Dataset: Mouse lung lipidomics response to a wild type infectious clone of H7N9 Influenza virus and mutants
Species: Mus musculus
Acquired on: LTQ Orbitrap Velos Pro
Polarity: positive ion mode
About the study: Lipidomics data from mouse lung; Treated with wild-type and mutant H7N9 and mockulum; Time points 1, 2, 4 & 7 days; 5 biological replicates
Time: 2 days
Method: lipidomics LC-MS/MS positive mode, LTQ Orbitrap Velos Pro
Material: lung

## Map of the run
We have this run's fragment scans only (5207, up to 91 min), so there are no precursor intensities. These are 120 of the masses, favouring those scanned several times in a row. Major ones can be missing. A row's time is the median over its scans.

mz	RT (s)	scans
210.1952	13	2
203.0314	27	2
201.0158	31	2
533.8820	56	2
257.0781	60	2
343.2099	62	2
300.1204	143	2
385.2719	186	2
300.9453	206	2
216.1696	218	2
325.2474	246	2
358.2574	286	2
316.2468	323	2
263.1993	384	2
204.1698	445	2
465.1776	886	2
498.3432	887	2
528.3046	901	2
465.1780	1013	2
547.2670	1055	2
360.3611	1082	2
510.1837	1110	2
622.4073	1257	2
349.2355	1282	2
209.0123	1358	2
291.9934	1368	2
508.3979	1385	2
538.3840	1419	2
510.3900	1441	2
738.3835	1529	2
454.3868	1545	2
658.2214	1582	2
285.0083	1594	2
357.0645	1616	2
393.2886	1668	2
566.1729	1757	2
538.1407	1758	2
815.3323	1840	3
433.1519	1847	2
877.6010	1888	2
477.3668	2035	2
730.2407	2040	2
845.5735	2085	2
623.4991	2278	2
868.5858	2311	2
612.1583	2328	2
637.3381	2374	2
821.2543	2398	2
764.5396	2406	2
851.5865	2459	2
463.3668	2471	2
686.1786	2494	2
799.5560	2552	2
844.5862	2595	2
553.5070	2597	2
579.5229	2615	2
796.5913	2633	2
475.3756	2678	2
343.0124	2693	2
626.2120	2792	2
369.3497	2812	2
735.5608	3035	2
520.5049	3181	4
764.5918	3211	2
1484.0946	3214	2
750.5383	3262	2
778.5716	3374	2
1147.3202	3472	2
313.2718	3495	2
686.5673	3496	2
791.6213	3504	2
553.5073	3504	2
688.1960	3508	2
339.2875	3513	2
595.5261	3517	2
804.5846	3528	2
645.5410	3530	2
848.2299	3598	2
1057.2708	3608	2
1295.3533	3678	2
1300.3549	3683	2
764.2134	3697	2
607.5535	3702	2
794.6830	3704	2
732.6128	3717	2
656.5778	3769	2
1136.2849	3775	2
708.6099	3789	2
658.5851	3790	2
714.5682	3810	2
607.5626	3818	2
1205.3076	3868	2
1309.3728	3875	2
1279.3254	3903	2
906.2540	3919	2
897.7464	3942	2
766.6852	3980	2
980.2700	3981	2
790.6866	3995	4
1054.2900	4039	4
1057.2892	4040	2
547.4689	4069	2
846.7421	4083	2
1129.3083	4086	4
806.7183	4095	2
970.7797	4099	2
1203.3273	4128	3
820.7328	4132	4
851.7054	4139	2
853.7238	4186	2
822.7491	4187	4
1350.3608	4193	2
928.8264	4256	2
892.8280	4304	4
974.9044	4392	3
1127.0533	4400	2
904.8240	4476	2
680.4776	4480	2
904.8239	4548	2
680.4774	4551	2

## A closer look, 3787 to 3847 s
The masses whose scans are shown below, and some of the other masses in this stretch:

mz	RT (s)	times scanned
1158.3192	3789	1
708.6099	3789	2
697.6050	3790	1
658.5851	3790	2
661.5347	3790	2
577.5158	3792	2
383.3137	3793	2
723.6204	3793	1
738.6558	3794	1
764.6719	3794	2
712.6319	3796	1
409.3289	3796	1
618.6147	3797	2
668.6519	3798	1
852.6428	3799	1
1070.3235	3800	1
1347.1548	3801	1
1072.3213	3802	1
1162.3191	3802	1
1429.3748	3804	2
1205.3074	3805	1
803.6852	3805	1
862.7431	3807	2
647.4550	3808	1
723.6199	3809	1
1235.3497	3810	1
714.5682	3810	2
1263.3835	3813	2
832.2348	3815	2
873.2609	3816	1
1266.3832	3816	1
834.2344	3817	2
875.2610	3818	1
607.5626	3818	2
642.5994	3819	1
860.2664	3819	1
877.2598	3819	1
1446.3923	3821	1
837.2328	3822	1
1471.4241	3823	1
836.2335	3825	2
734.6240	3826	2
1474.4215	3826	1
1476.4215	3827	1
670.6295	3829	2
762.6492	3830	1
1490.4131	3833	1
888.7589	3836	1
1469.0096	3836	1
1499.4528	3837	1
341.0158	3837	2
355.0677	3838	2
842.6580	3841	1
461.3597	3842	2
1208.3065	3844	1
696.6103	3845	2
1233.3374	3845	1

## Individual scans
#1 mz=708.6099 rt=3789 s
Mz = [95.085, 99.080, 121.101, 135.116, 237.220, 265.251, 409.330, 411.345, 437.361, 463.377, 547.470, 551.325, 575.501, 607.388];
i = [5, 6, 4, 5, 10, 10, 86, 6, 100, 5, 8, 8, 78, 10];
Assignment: triacylglycerol; TG 40:2; C43H78O6; [M+NH4]+.
Peak assignments: m/z 95.085 C7H11+; m/z 99.080 C6H11O+; m/z 121.101 C9H13+; m/z 135.116 C10H15+; m/z 237.220 C16H29O+; m/z 265.251 C18H33O+; m/z 409.330 C25H45O4+; m/z 411.345 C25H47O4+; m/z 437.361 C27H49O4+; m/z 463.377 C29H51O4+; m/z 547.470 C35H63O4+; m/z 575.501 C37H67O4+

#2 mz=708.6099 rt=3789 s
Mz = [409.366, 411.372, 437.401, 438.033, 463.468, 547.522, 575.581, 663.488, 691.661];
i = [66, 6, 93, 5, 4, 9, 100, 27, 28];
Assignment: Composition C43H82NO6+; not identified further. A better scan would help confirm this.

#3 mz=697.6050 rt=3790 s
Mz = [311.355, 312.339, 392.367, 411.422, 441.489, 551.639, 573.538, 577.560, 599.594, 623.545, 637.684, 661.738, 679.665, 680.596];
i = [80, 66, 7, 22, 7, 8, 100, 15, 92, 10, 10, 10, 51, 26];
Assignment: Reads as inorganic or metal-containing ion. Estimated probability 0.65.

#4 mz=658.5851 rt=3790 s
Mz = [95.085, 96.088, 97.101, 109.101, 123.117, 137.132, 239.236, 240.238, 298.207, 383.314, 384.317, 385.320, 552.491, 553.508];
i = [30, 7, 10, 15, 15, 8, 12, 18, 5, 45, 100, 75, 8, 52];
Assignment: Ion formula probably C39H78NO6+. What was isolated is the M+2 isotope of that ion.

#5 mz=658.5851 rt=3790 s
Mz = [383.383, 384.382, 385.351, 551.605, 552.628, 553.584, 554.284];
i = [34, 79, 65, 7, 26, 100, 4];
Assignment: Ion formula probably C39H78NO6+. What was isolated is the M+2 isotope of that ion.

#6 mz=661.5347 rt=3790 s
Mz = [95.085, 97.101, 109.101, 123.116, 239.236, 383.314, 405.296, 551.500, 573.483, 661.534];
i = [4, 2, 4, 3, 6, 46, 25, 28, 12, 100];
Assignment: C39H74NaO6+; most likely C39H74O6 as [M+Na]+. No structure assigned. Estimated probability 0.99. Class: Glycerolipids.
Peak assignments: m/z 95.085 C7H11+; m/z 97.101 C7H13+; m/z 109.101 C8H13+; m/z 123.116 C9H15+; m/z 239.236 C16H31O+; m/z 383.314 C23H43O4+; m/z 405.296 C23H42NaO4+; m/z 661.534 precursor

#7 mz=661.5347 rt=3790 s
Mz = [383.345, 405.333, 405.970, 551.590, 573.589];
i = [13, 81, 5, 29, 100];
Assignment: Composition C39H74NaO6+; not identified further. A better scan would help confirm this.

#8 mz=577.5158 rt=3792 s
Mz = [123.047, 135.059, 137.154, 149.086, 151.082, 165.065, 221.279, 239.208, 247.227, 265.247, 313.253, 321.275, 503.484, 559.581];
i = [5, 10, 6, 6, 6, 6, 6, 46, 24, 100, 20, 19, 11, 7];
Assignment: Ion formula probably C37H69O4+.

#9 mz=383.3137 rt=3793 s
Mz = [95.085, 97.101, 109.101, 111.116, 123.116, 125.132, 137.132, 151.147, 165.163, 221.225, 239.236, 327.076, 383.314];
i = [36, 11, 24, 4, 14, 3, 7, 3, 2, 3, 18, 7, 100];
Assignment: Composition C23H43O4+; not identified further. Estimated probability 0.97.
Peak assignments: m/z 95.085 C7H11+; m/z 97.101 C7H13+; m/z 109.101 C8H13+; m/z 111.116 C8H15+; m/z 123.116 C9H15+; m/z 125.132 C9H17+; m/z 137.132 C10H17+; m/z 151.147 C11H19+; m/z 165.163 C12H21+; m/z 221.225 C16H29+; m/z 239.236 C16H31O+; m/z 383.314 precursor

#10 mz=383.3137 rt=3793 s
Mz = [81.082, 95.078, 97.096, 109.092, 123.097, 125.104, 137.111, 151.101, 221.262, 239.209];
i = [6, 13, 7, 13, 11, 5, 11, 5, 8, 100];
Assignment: Composition C23H43O4+; not identified further. A better scan would help confirm this. Some main peaks are unassigned, so the spectrum may be mixed.

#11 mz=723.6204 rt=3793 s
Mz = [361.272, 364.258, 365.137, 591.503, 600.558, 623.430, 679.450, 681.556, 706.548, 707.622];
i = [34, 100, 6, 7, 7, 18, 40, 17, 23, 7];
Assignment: Ion formula probably C43H83N2O6+. Another ion of the same compound would help confirm this. Estimated probability 0.53.
Peak assignments: m/z 361.272 C23H37O3+; m/z 364.258 C22H36O4+•

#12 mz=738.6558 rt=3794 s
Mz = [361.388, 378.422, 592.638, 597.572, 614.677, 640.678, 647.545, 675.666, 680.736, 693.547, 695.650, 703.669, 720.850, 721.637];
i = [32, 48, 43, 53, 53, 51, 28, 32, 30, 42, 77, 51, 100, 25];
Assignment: Ion formula probably C45H88NO6+.

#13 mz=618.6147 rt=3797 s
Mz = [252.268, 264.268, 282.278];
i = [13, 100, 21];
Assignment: Level 3: Cer 18:1;O2/23:0 | C41H81NO3 | [M+H-H2O]+.
Peak assignments: m/z 252.268 C17H34N+; m/z 264.268 C18H34N+; m/z 282.278 C18H36NO+

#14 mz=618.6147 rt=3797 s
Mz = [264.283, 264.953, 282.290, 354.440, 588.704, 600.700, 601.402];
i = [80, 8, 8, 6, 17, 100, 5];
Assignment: Composition C41H80NO2+; not identified further. A better scan would help confirm this. Some main peaks are unassigned, so the spectrum may be mixed.

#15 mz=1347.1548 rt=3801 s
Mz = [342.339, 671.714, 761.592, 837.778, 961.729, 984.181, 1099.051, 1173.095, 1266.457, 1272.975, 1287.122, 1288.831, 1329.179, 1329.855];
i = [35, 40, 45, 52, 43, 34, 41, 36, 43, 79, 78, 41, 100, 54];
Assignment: Ion formula probably C82H156NO12+. Another ion of the same compound would help confirm this. Some main peaks are unassigned, so the spectrum may be mixed.

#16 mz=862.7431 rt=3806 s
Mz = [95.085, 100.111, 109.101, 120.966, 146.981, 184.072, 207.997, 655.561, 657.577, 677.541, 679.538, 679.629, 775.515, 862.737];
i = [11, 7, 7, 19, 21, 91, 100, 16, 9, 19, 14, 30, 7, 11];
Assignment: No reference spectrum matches. No formula scored well. Fragments with one fitting formula: 109.101 C8H13+, 100.111 C6H14N+, 95.085 C7H11+.

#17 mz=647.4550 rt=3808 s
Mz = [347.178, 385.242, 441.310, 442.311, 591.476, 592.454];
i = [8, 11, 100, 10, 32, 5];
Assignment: Composition C42H64O3P+; not identified further. A better scan would help confirm this.

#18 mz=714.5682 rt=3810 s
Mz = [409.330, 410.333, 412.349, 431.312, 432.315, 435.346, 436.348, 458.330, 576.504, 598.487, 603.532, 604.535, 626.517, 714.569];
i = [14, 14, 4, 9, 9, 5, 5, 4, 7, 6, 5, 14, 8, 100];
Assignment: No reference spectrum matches. No formula scored well.

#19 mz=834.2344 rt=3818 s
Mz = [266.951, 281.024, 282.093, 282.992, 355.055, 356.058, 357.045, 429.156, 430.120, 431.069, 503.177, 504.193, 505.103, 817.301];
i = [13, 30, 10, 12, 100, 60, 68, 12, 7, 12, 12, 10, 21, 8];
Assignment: Reads as siloxane background ion. A better scan would help confirm this. Estimated probability 0.93.

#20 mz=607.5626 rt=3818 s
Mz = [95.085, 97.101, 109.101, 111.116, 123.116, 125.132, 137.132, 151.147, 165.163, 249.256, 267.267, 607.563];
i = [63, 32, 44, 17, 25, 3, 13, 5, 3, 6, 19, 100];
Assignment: Composition C39H75O4+; not identified further. Estimated probability 1.00. Class: Glycerolipids.
Peak assignments: m/z 95.085 C7H11+; m/z 97.101 C7H13+; m/z 109.101 C8H13+; m/z 111.116 C8H15+; m/z 123.116 C9H15+; m/z 125.132 C9H17+; m/z 137.132 C10H17+; m/z 151.147 C11H19+; m/z 165.163 C12H21+; m/z 249.256 C18H33+; m/z 267.267 C18H35O+; m/z 607.563 precursor

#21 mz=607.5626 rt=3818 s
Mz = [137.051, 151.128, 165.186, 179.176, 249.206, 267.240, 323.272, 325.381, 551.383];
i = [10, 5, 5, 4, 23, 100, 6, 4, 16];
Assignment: Composition C39H75O4+; not identified further. A better scan would help confirm this.

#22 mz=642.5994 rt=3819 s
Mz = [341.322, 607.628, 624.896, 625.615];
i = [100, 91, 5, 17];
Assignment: Composition C39H80NO5+; not identified further. Some main peaks are unassigned, so the spectrum may be mixed.

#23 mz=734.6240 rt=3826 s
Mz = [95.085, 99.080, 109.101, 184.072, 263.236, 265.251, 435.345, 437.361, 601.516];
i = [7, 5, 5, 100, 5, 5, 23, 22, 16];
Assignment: [M+NH4]+ of TG 42:3, C45H80O6 (rule-based lipid annotation).
Peak assignments: m/z 95.085 C7H11+; m/z 99.080 C6H11O+; m/z 109.101 C8H13+; m/z 263.236 C18H31O+; m/z 265.251 C18H33O+; m/z 435.345 C27H47O4+; m/z 437.361 C27H49O4+; m/z 601.516 C39H69O4+

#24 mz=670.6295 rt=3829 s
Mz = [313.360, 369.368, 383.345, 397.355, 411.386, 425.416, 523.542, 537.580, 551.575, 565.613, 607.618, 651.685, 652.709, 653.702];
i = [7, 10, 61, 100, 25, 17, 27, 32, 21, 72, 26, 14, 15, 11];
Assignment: Ion formula probably C41H84NO5+. Estimated probability 0.84. Class: Glycerolipids.
Peak assignments: m/z 523.542 C35H71O2+; m/z 551.575 C37H75O2+

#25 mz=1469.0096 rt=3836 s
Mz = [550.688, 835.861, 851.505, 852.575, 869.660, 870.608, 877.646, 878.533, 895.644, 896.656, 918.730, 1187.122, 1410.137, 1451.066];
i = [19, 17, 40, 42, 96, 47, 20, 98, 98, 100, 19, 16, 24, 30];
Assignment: Ion formula probably C81H148NO17P2+. A better scan would help confirm this. Some main peaks are unassigned, so the spectrum may be mixed.

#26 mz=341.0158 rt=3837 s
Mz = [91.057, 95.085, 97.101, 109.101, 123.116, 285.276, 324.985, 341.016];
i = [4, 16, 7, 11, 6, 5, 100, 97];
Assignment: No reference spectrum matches. Ranked ion formulas (unconfirmed): C10H15O9P2+ 0.31. Fragments with one fitting formula: 123.116 C9H15+, 109.101 C8H13+, 97.101 C7H13+, 95.085 C7H11+.

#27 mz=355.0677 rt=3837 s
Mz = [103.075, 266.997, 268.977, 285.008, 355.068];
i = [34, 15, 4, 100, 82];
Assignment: Reads as siloxane background ion. Estimated probability 0.95.

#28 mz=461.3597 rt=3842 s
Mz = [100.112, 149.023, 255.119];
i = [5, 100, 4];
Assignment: C29H49O4+; most likely C29H48O4 as [M+H]+. No structure assigned. Estimated probability 0.92. Class: Benzene and substituted derivatives.
Peak assignments: m/z 149.023 C8H5O3+
Possible structures for C29H48O4 [M+H]+ (probability): 1-O-decyl 2-O-undecyl benzene-1,2-dicarboxylate, CCCCCCCCCCCOC(=O)c1ccccc1C(=O)OCCCCCCCCCC (16%); 2-henicosoxycarbonylbenzoic acid, CCCCCCCCCCCCCCCCCCCCCOC(=O)c1ccccc1C(=O)O (10%); 2-O-heptan-2-yl 1-O-tetradecyl benzene-1,2-dicarboxylate, CCCCCCCCCCCCCCOC(=O)c1ccccc1C(=O)OC(C)CCCCC (3%); not listed (71%)

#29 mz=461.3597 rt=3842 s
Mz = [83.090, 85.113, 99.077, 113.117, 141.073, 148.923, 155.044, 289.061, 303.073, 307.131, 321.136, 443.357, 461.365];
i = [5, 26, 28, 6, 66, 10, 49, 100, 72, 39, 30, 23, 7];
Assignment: Composition C29H49O4+; not identified further. A better scan would help confirm this. Some main peaks are unassigned, so the spectrum may be mixed.

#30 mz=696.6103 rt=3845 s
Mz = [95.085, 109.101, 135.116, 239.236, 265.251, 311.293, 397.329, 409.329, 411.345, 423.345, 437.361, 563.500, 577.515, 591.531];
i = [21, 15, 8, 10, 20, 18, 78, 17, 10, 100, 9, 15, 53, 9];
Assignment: triacylglycerol; TG 39:1; C42H78O6; [M+NH4]+. Sum composition; the individual chains are not resolved.
Peak assignments: m/z 95.085 C7H11+; m/z 109.101 C8H13+; m/z 135.116 C10H15+; m/z 239.236 C16H31O+; m/z 265.251 C18H33O+; m/z 311.293 C20H39O2+; m/z 397.329 C24H45O4+; m/z 409.329 C25H45O4+; m/z 411.345 C25H47O4+; m/z 423.345 C26H47O4+; m/z 437.361 C27H49O4+; m/z 563.500 C36H67O4+; m/z 577.515 C37H69O4+; m/z 591.531 C38H71O4+

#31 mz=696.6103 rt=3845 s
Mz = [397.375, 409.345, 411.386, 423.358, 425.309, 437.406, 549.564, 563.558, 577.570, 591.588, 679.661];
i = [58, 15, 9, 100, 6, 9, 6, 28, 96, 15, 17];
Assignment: Composition C42H82NO6+; not identified further. A better scan would help confirm this.

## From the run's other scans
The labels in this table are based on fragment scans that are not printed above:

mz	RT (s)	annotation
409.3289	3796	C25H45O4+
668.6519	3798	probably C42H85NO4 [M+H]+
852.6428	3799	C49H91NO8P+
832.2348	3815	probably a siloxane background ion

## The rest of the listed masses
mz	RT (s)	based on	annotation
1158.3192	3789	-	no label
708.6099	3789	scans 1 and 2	TG 40:2, C43H78O6 [M+NH4]+
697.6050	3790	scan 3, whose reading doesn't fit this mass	no label
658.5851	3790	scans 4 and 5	perhaps an isotope peak of C39H78NO6+
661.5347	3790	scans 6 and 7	probably C39H74O6 [M+Na]+
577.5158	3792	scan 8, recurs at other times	tentatively C37H69O4+ (perhaps background, or a peak's tail)
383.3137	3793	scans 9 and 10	C23H43O4+
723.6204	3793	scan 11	tentatively C43H83N2O6+
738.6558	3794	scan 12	tentatively C45H88NO6+
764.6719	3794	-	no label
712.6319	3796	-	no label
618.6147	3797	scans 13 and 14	Cer 18:1;O2/23:0, C41H81NO3 [M+H-H2O]+
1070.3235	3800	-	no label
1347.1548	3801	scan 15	tentatively C82H156NO12+ (the spectrum may be mixed)
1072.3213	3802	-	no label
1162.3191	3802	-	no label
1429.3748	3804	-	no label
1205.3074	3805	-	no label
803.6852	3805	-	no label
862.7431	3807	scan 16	no label
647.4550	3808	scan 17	probably C42H64O3P+
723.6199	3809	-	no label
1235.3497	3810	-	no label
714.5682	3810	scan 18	no label
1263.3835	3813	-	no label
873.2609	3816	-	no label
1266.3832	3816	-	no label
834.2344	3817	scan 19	probably a siloxane background ion
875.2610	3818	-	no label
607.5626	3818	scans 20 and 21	C39H75O4+
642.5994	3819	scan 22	probably C39H80NO5+ (the spectrum may be mixed)
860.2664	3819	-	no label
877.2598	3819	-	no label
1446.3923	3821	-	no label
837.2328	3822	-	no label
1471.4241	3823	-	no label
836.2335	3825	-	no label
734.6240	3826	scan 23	TG 42:3, C45H80O6 [M+NH4]+
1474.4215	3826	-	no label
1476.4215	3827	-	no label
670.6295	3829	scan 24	tentatively C41H84NO5+
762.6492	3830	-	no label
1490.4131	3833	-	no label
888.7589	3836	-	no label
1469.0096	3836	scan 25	tentatively C81H148NO17P2+ (the spectrum may be mixed)
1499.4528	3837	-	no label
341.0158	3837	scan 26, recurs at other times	no label (perhaps background, or a peak's tail)
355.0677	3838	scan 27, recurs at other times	probably a siloxane background ion (perhaps background, or a peak's tail)
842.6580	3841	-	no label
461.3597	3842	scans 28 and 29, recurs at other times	probably C29H48O4 [M+H]+ (perhaps background, or a peak's tail)
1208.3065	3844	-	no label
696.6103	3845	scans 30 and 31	TG 39:1, C42H78O6 [M+NH4]+
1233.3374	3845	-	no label